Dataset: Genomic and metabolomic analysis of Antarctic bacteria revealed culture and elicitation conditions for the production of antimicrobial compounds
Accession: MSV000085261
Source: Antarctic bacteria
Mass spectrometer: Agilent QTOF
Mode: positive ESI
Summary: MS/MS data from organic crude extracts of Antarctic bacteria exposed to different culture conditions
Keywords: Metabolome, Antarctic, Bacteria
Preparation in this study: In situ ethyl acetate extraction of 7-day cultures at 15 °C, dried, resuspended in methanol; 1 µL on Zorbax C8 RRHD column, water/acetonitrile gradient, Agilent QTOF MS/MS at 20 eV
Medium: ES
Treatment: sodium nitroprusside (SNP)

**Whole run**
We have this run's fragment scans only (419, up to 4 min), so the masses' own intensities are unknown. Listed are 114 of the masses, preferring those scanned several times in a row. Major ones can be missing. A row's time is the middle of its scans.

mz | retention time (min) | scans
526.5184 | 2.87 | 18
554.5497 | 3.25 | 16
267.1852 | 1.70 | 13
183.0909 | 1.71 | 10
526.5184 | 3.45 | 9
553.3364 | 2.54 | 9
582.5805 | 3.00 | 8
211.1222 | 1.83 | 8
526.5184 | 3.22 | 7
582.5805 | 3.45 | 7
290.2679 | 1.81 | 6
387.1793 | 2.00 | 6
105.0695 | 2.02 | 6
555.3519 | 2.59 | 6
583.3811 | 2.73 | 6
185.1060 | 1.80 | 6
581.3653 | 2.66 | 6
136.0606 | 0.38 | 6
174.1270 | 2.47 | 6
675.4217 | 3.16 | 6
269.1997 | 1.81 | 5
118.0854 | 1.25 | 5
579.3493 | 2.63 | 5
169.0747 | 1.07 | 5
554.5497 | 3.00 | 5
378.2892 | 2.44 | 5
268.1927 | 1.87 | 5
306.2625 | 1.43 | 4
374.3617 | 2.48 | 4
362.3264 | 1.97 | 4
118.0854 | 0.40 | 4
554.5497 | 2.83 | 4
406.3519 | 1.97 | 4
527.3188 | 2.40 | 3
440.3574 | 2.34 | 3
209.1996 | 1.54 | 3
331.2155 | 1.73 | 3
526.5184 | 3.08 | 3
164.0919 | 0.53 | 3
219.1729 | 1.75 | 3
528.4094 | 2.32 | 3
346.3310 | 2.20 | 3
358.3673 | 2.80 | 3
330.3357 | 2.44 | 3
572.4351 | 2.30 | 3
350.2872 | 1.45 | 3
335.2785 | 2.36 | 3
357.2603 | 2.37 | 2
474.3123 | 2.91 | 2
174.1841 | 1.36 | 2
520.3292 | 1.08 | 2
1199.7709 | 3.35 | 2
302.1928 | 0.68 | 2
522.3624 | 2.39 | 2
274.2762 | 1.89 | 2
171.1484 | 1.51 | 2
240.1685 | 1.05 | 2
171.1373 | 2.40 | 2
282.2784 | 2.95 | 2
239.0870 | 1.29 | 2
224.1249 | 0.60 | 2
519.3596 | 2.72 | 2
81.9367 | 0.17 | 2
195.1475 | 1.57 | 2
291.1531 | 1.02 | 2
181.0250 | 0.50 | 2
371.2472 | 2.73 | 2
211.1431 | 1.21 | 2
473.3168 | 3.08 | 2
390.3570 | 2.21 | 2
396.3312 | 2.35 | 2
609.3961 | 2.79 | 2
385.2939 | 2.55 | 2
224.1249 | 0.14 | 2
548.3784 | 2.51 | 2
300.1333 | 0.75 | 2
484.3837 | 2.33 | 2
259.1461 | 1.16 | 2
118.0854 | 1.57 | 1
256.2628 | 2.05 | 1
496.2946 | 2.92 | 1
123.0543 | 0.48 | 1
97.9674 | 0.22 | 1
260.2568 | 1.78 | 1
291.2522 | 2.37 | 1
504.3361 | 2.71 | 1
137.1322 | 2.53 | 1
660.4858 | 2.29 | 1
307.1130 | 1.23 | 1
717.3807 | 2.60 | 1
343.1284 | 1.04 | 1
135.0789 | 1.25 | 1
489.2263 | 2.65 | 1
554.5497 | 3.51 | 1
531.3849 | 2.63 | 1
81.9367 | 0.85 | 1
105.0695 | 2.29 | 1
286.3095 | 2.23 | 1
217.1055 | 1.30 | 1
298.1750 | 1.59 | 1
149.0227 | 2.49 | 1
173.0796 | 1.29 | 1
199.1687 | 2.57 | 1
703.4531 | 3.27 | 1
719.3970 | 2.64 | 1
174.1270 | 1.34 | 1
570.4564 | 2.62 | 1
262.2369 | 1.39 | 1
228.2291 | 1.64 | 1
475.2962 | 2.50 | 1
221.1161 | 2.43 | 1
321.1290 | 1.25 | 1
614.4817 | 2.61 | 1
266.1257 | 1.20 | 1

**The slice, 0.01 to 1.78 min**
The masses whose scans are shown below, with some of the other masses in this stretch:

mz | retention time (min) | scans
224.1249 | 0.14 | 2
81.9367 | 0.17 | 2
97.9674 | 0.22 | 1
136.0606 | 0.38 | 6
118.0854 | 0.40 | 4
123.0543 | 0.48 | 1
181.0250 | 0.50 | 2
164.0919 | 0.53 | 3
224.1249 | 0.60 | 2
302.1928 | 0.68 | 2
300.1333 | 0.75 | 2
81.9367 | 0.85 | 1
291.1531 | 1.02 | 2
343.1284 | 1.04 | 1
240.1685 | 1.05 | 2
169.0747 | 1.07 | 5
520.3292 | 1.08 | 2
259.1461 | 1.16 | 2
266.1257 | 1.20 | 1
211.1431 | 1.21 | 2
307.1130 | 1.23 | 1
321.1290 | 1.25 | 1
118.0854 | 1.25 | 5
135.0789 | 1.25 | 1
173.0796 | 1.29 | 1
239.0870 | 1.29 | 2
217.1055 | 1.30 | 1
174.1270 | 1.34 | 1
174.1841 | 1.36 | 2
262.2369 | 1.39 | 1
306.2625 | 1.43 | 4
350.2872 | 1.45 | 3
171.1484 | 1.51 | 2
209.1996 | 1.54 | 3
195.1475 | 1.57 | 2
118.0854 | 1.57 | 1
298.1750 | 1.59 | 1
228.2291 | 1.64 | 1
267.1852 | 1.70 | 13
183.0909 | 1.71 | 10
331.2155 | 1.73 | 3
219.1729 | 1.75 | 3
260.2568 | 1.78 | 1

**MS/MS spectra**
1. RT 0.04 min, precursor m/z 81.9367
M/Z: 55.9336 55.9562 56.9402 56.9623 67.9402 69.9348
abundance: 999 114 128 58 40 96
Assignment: Likely inorganic or metal-containing ion.

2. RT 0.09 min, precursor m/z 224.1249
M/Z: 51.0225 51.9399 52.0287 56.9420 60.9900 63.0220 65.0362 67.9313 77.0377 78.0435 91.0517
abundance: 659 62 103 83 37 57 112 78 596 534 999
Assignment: Best ion formula, uncertain: C12H18NO3+. This scan alone may not settle the call. Some main peaks are unassigned, so the spectrum may be mixed.

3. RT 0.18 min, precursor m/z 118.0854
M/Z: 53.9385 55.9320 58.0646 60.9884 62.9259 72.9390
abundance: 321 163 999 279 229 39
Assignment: Best ion formula, uncertain: C5H12NO2+.
Peak formulas, by exact mass: 58.0646: C3H8N+ loss of C2H4O2

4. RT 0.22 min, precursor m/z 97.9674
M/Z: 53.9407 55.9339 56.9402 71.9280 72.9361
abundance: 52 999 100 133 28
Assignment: Likely inorganic or metal-containing ion.

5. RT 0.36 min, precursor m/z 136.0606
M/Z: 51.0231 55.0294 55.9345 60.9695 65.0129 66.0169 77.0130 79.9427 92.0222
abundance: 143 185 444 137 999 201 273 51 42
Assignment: The ion is C5H6N5+.
Peak formulas, by exact mass: 55.0294: C2H3N2+ loss of C3H3N3; 65.0129: C3HN2+ loss of C2H5N3; 77.0130: C4HN2+ loss of CH5N3

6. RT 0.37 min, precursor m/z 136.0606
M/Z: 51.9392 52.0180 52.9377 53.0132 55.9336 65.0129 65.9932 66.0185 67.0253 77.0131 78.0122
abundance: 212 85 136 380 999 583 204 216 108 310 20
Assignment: The ion is C5H6N5+. Some main peaks are unassigned, so the spectrum may be mixed.

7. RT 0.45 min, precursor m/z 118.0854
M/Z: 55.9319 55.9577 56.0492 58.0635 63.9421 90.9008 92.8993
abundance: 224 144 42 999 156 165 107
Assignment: The ion is C5H12NO2+.
Peak formulas, by exact mass: 56.0492: C3H6N+ loss of C2H6O2; 58.0635: C3H8N+ loss of C2H4O2

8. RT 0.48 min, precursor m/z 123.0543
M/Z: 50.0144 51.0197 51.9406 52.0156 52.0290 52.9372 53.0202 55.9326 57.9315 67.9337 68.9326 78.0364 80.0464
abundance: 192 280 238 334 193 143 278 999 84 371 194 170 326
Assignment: The ion is C6H7N2O+. This scan alone may not settle the call. Some main peaks are unassigned, so the spectrum may be mixed.

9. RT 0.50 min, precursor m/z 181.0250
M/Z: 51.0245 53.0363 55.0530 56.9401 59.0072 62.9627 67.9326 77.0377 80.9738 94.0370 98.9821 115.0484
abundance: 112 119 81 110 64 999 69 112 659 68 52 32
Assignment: Likely inorganic or metal-containing ion.

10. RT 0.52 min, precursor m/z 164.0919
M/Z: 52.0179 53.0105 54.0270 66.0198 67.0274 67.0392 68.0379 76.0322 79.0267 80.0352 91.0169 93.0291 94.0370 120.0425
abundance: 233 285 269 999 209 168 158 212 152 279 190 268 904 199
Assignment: Best ion formula, uncertain: C7H10N5+.
Chance of each structure for C7H9N5 [M+H]+: 6-dimethylaminopurine, CN(C)c1ncnc2nc[nH]c12 (39%); none of these (61%)
Peak formulas, by exact mass: 52.0179: C3H2N+; 67.0274: C3H3N2+ loss of C4H7N3

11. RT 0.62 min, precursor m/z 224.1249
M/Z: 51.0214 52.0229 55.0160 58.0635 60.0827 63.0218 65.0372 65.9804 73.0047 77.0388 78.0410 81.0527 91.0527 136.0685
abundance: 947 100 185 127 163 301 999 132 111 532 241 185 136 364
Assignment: The ion is C12H18NO3+. This scan alone may not settle the call.
Peak formulas, by exact mass: 51.0214: C4H3+; 58.0635: C3H8N+; 63.0218: C5H3+; 65.0372: C5H5+; 77.0388: C6H5+; 91.0527: C7H7+

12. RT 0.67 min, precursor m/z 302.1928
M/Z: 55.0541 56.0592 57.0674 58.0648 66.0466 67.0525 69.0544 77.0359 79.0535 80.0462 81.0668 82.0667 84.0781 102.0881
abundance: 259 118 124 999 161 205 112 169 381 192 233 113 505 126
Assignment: Best ion formula, uncertain: C15H28NO5+. This scan alone may not settle the call.
Chance of each structure for C15H27NO5 [M+H]+: CC1(C)CC(OC(=O)CCC(=O)O)CC(C)(C)N1CCO (14%); CCON1C(C)(C)CC(OC(=O)CCC(=O)O)CC1(C)C (12%); CC(O)N1C(C)(C)CC(OC(=O)CCC(=O)O)CC1(C)C (8%); 2-(2,2,6,6-tetramethylpiperidin-4-yl)oxyhexanedioic acid, CC1(C)CC(OC(CCCC(=O)O)C(=O)O)CC(C)(C)N1 (4%); none of these (62%)
Peak formulas, by exact mass: 55.0541: C4H7+; 58.0648: C3H8N+; 67.0525: C5H7+; 79.0535: C6H7+

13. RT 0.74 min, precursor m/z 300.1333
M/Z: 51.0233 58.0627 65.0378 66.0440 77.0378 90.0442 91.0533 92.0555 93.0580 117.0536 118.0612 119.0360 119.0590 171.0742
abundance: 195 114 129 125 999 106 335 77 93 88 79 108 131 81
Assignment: Likely formula C16H17N3O3 ([M+H]+, ion C16H18N3O3+).
Peak formulas, by exact mass: 51.0233: C4H3+; 65.0378: C5H5+; 77.0378: C6H5+; 91.0533: C7H7+; 117.0536: C5H9O3+; 118.0612: C3H8N3O2+; 119.0590: C7H7N2+; 171.0742: C7H11N2O3+

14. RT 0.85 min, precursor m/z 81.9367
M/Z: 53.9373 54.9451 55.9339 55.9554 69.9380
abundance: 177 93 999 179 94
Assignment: Likely inorganic or metal-containing ion.

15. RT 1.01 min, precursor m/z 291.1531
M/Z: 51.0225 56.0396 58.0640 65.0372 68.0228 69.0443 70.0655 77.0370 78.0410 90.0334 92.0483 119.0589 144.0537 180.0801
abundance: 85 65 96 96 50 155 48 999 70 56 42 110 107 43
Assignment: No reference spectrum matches. Tentative formulas, best first: C12H23N2O6+ 0.22. Small ions: 69.0443 C3H5N2+, 58.0640 C3H8N+.

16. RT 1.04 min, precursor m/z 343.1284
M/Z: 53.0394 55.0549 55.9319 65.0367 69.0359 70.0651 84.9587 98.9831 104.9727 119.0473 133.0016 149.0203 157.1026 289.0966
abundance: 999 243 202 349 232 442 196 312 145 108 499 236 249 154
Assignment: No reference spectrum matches. Formula: undetermined. Mass differences fit 3 H2O to 289.0966. Small ions: 70.0651 C4H8N+, 55.0549 C4H7+, 53.0394 C4H5+. Often a marker: 70.0651 (proline immonium); isomers are possible.

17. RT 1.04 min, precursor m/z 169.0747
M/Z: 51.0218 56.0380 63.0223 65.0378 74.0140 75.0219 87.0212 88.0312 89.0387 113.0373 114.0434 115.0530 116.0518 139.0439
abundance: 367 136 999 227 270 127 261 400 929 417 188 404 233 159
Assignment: Tentatively Norharman, c1ccc2c(c1)[nH]c1cnccc12 (C11H8N2, [M+H]+).
Chance of each structure for C11H8N2 [M+H]+: Norharman, c1ccc2c(c1)[nH]c1cnccc12 (52%); C1=Cc2c[nH]c3cccc(c23)C=N1 (4%); none of these (44%)
Peak formulas, by exact mass: 51.0218: C4H3+; 63.0223: C5H3+; 65.0378: C5H5+; 89.0387: C7H5+ loss of C4H4N2; 113.0373: C9H5+ loss of C2H4N2; 115.0530: C9H7+ loss of C2H2N2

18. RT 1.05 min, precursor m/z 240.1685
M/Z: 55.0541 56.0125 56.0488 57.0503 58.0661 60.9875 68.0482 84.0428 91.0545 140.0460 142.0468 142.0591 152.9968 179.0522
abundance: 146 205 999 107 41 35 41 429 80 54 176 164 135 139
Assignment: Best ion formula, uncertain: C12H22N3O2+. This scan alone may not settle the call.
Peak formulas, by exact mass: 55.0541: C4H7+; 56.0125: C2H2NO+; 56.0488: C3H6N+; 58.0661: C3H8N+; 68.0482: C4H6N+; 84.0428: C4H6NO+; 91.0545: C7H7+; 140.0460: C5H6N3O2+; 142.0591: C5H8N3O2+ loss of C7H14

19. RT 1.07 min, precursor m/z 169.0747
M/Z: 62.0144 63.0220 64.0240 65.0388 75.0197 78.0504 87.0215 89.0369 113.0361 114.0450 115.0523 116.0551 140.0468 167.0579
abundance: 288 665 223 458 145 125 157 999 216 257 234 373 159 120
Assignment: Tentatively Norharman, c1ccc2c(c1)[nH]c1cnccc12 (C11H8N2, [M+H]+).
Chance of each structure for C11H8N2 [M+H]+: Norharman, c1ccc2c(c1)[nH]c1cnccc12 (52%); C1=Cc2c[nH]c3cccc(c23)C=N1 (4%); none of these (44%)
Peak formulas, by exact mass: 63.0220: C5H3+; 65.0388: C5H5+; 89.0369: C7H5+ loss of C4H4N2; 115.0523: C9H7+ loss of C2H2N2

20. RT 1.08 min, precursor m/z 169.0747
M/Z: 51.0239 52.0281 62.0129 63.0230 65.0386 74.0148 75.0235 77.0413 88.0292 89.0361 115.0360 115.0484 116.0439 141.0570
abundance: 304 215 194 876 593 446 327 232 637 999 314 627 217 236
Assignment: The ion is C11H9N2+.
Peak formulas, by exact mass: 51.0239: C4H3+; 63.0230: C5H3+; 65.0386: C5H5+

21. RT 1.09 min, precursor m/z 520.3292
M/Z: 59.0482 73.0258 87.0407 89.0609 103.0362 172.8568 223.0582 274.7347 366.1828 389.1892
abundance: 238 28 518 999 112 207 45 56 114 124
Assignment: [M+NH4]+ of C22H46O12, probably undecaethylene glycol, OCCOCCOCCOCCOCCOCCOCCOCCOCCOCCOCCO. This scan alone may not settle the call.
Chance of each structure for C22H46O12 [M+NH4]+: undecaethylene glycol, OCCOCCOCCOCCOCCOCCOCCOCCOCCOCCOCCO (78%); none of these (22%)
Peak formulas, by exact mass: 59.0482: C3H7O+; 89.0609: C4H9O2+ (*CCOCCO); 223.0582: C11H11O5+

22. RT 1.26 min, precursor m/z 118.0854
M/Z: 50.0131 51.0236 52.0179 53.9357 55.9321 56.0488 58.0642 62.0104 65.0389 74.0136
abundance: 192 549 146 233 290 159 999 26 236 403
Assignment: The ion is C5H12NO2+.
Peak formulas, by exact mass: 51.0236: C4H3+; 52.0179: C3H2N+; 56.0488: C3H6N+ loss of C2H6O2; 58.0642: C3H8N+ loss of C2H4O2; 65.0389: C5H5+ loss of 2 H2O + NH3

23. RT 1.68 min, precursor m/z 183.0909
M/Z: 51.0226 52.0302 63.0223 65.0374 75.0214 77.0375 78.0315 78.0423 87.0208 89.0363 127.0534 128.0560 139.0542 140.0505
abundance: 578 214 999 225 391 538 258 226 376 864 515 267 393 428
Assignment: Likely formula C12H10N2 ([M+H]+, ion C12H11N2+).
Chance of each structure for C12H10N2 [M+H]+: 5,10-dihydrophenazine, c1ccc2c(c1)Nc1ccccc1N2 (7%); 9H-carbazol-3-amine, Nc1ccc2[nH]c3ccccc3c2c1 (5%); none of these (88%)
Peak formulas, by exact mass: 51.0226: C4H3+; 63.0223: C5H3+; 65.0374: C5H5+; 77.0375: C6H5+; 127.0534: C10H7+ loss of C2H4N2; 139.0542: C11H7+ loss of CH4N2; 140.0505: C10H6N+ loss of C2H5N

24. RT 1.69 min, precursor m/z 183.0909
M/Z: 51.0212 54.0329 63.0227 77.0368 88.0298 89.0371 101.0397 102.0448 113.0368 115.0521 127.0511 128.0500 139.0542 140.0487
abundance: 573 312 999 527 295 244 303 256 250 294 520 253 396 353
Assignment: Likely formula C12H10N2 ([M+H]+, ion C12H11N2+).
Chance of each structure for C12H10N2 [M+H]+: 5,10-dihydrophenazine, c1ccc2c(c1)Nc1ccccc1N2 (22%); none of these (78%)
Peak formulas, by exact mass: 51.0212: C4H3+; 54.0329: C3H4N+; 63.0227: C5H3+; 77.0368: C6H5+; 89.0371: C7H5+ loss of C5H6N2; 101.0397: C8H5+ loss of C4H6N2; 113.0368: C9H5+ loss of C3H6N2; 128.0500: C9H6N+ loss of C3H5N; 139.0542: C11H7+ loss of CH4N2; 140.0487: C10H6N+ loss of C2H5N

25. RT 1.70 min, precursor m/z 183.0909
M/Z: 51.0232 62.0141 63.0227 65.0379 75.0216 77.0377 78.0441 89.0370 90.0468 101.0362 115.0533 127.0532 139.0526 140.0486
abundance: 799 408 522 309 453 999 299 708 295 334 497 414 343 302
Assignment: Likely formula C12H10N2 ([M+H]+, ion C12H11N2+).
Chance of each structure for C12H10N2 [M+H]+: 5,10-dihydrophenazine, c1ccc2c(c1)Nc1ccccc1N2 (7%); 9H-carbazol-3-amine, Nc1ccc2[nH]c3ccccc3c2c1 (5%); none of these (88%)
Peak formulas, by exact mass: 51.0232: C4H3+; 63.0227: C5H3+; 65.0379: C5H5+; 77.0377: C6H5+; 89.0370: C7H5+ loss of C5H6N2; 115.0533: C9H7+ loss of C3H4N2; 127.0532: C10H7+ loss of C2H4N2; 139.0526: C11H7+ loss of CH4N2; 140.0486: C10H6N+ loss of C2H5N

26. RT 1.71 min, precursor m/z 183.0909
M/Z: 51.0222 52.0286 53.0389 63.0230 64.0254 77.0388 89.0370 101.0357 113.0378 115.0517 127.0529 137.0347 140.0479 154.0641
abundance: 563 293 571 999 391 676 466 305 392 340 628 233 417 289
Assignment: Likely formula C12H10N2 ([M+H]+, ion C12H11N2+).
Chance of each structure for C12H10N2 [M+H]+: 5,10-dihydrophenazine, c1ccc2c(c1)Nc1ccccc1N2 (15%); none of these (85%)
Peak formulas, by exact mass: 51.0222: C4H3+; 53.0389: C4H5+; 63.0230: C5H3+; 77.0388: C6H5+; 89.0370: C7H5+ loss of C5H6N2; 113.0378: C9H5+ loss of C3H6N2; 127.0529: C10H7+ loss of C2H4N2; 140.0479: C10H6N+ loss of C2H5N; 154.0641: C11H8N+ loss of CH3N

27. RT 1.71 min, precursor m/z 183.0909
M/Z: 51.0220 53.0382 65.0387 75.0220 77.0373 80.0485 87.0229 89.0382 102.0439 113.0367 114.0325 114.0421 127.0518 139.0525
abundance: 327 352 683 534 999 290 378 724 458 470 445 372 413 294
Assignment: Likely formula C12H10N2 ([M+H]+, ion C12H11N2+).
Chance of each structure for C12H10N2 [M+H]+: 5,10-dihydrophenazine, c1ccc2c(c1)Nc1ccccc1N2 (15%); 9H-carbazol-3-amine, Nc1ccc2[nH]c3ccccc3c2c1 (3%); none of these (82%)
Peak formulas, by exact mass: 51.0220: C4H3+; 53.0382: C4H5+; 65.0387: C5H5+; 77.0373: C6H5+; 80.0485: C5H6N+; 89.0382: C7H5+ loss of C5H6N2; 113.0367: C9H5+ loss of C3H6N2; 139.0525: C11H7+ loss of CH4N2

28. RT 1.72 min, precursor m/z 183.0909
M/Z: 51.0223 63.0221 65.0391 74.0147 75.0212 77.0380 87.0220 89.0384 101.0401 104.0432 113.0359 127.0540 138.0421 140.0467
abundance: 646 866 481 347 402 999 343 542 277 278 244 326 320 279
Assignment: Likely formula C12H10N2 ([M+H]+, ion C12H11N2+).
Chance of each structure for C12H10N2 [M+H]+: 5,10-dihydrophenazine, c1ccc2c(c1)Nc1ccccc1N2 (15%); 9H-carbazol-3-amine, Nc1ccc2[nH]c3ccccc3c2c1 (3%); none of these (82%)
Peak formulas, by exact mass: 51.0223: C4H3+; 63.0221: C5H3+; 65.0391: C5H5+; 77.0380: C6H5+; 89.0384: C7H5+ loss of C5H6N2; 127.0540: C10H7+ loss of C2H4N2

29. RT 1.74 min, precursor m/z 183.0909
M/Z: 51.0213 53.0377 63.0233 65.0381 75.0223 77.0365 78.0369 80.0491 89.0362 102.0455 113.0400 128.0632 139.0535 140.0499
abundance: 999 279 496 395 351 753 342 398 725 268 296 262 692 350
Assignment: Likely formula C12H10N2 ([M+H]+, ion C12H11N2+).
Chance of each structure for C12H10N2 [M+H]+: 5,10-dihydrophenazine, c1ccc2c(c1)Nc1ccccc1N2 (7%); 9H-carbazol-3-amine, Nc1ccc2[nH]c3ccccc3c2c1 (5%); none of these (88%)
Peak formulas, by exact mass: 51.0213: C4H3+; 53.0377: C4H5+; 63.0233: C5H3+; 65.0381: C5H5+; 80.0491: C5H6N+; 139.0535: C11H7+ loss of CH4N2; 140.0499: C10H6N+ loss of C2H5N

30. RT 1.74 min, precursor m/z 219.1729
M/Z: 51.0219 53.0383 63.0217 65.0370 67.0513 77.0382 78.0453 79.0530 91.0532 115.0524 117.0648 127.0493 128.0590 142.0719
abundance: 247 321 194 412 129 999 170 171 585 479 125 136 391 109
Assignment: The ion is C15H23O+.
Peak formulas, by exact mass: 51.0219: C4H3+; 53.0383: C4H5+; 63.0217: C5H3+; 65.0370: C5H5+; 77.0382: C6H5+; 79.0530: C6H7+; 91.0532: C7H7+; 115.0524: C9H7+

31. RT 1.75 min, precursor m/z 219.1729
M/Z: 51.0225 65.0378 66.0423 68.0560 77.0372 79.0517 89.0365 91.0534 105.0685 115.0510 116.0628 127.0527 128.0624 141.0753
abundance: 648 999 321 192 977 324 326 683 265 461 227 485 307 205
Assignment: The ion is C15H23O+.
Peak formulas, by exact mass: 51.0225: C4H3+; 65.0378: C5H5+; 77.0372: C6H5+; 91.0534: C7H7+; 105.0685: C8H9+

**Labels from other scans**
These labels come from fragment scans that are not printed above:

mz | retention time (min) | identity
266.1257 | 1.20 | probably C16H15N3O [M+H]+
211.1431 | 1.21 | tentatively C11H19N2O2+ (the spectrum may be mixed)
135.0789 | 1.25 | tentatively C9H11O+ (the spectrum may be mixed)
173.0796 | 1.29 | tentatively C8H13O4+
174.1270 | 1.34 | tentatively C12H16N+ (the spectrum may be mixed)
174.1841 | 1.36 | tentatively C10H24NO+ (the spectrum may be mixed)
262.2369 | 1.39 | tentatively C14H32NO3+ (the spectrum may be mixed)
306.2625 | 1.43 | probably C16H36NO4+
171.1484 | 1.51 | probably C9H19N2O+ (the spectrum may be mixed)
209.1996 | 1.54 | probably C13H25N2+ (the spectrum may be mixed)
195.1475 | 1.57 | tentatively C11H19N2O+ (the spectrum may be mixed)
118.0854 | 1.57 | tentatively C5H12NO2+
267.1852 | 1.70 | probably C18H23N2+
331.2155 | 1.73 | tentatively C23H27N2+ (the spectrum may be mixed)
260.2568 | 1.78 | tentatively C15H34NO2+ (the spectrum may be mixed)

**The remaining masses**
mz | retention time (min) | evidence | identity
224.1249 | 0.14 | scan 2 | tentatively C12H18NO3+ (the spectrum may be mixed)
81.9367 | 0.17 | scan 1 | probably an inorganic or metal-containing ion
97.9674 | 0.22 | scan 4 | probably an inorganic or metal-containing ion
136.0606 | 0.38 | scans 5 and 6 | C5H6N5+
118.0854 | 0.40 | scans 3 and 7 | tentatively C5H12NO2+
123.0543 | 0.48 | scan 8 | probably C6H7N2O+ (the spectrum may be mixed)
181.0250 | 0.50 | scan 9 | probably an inorganic or metal-containing ion
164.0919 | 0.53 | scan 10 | tentatively C7H10N5+
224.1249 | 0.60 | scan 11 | probably C12H18NO3+
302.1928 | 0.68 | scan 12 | tentatively C15H28NO5+
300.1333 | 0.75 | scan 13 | probably C16H17N3O3 [M+H]+
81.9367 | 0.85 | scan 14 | probably an inorganic or metal-containing ion
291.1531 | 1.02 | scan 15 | unknown
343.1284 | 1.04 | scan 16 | unknown
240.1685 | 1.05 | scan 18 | tentatively C12H22N3O2+
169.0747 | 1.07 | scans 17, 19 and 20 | tentatively Norharman, C11H8N2 [M+H]+
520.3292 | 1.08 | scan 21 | likely undecaethylene glycol, C22H46O12 [M+NH4]+, usually a lab contaminant
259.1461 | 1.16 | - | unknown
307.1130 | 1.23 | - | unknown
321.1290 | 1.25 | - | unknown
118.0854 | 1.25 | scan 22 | C5H12NO2+
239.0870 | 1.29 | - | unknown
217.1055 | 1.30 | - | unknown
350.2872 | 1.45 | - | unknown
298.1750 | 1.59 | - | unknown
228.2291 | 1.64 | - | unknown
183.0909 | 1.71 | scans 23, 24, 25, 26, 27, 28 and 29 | probably C12H10N2 [M+H]+
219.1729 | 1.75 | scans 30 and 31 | C15H23O+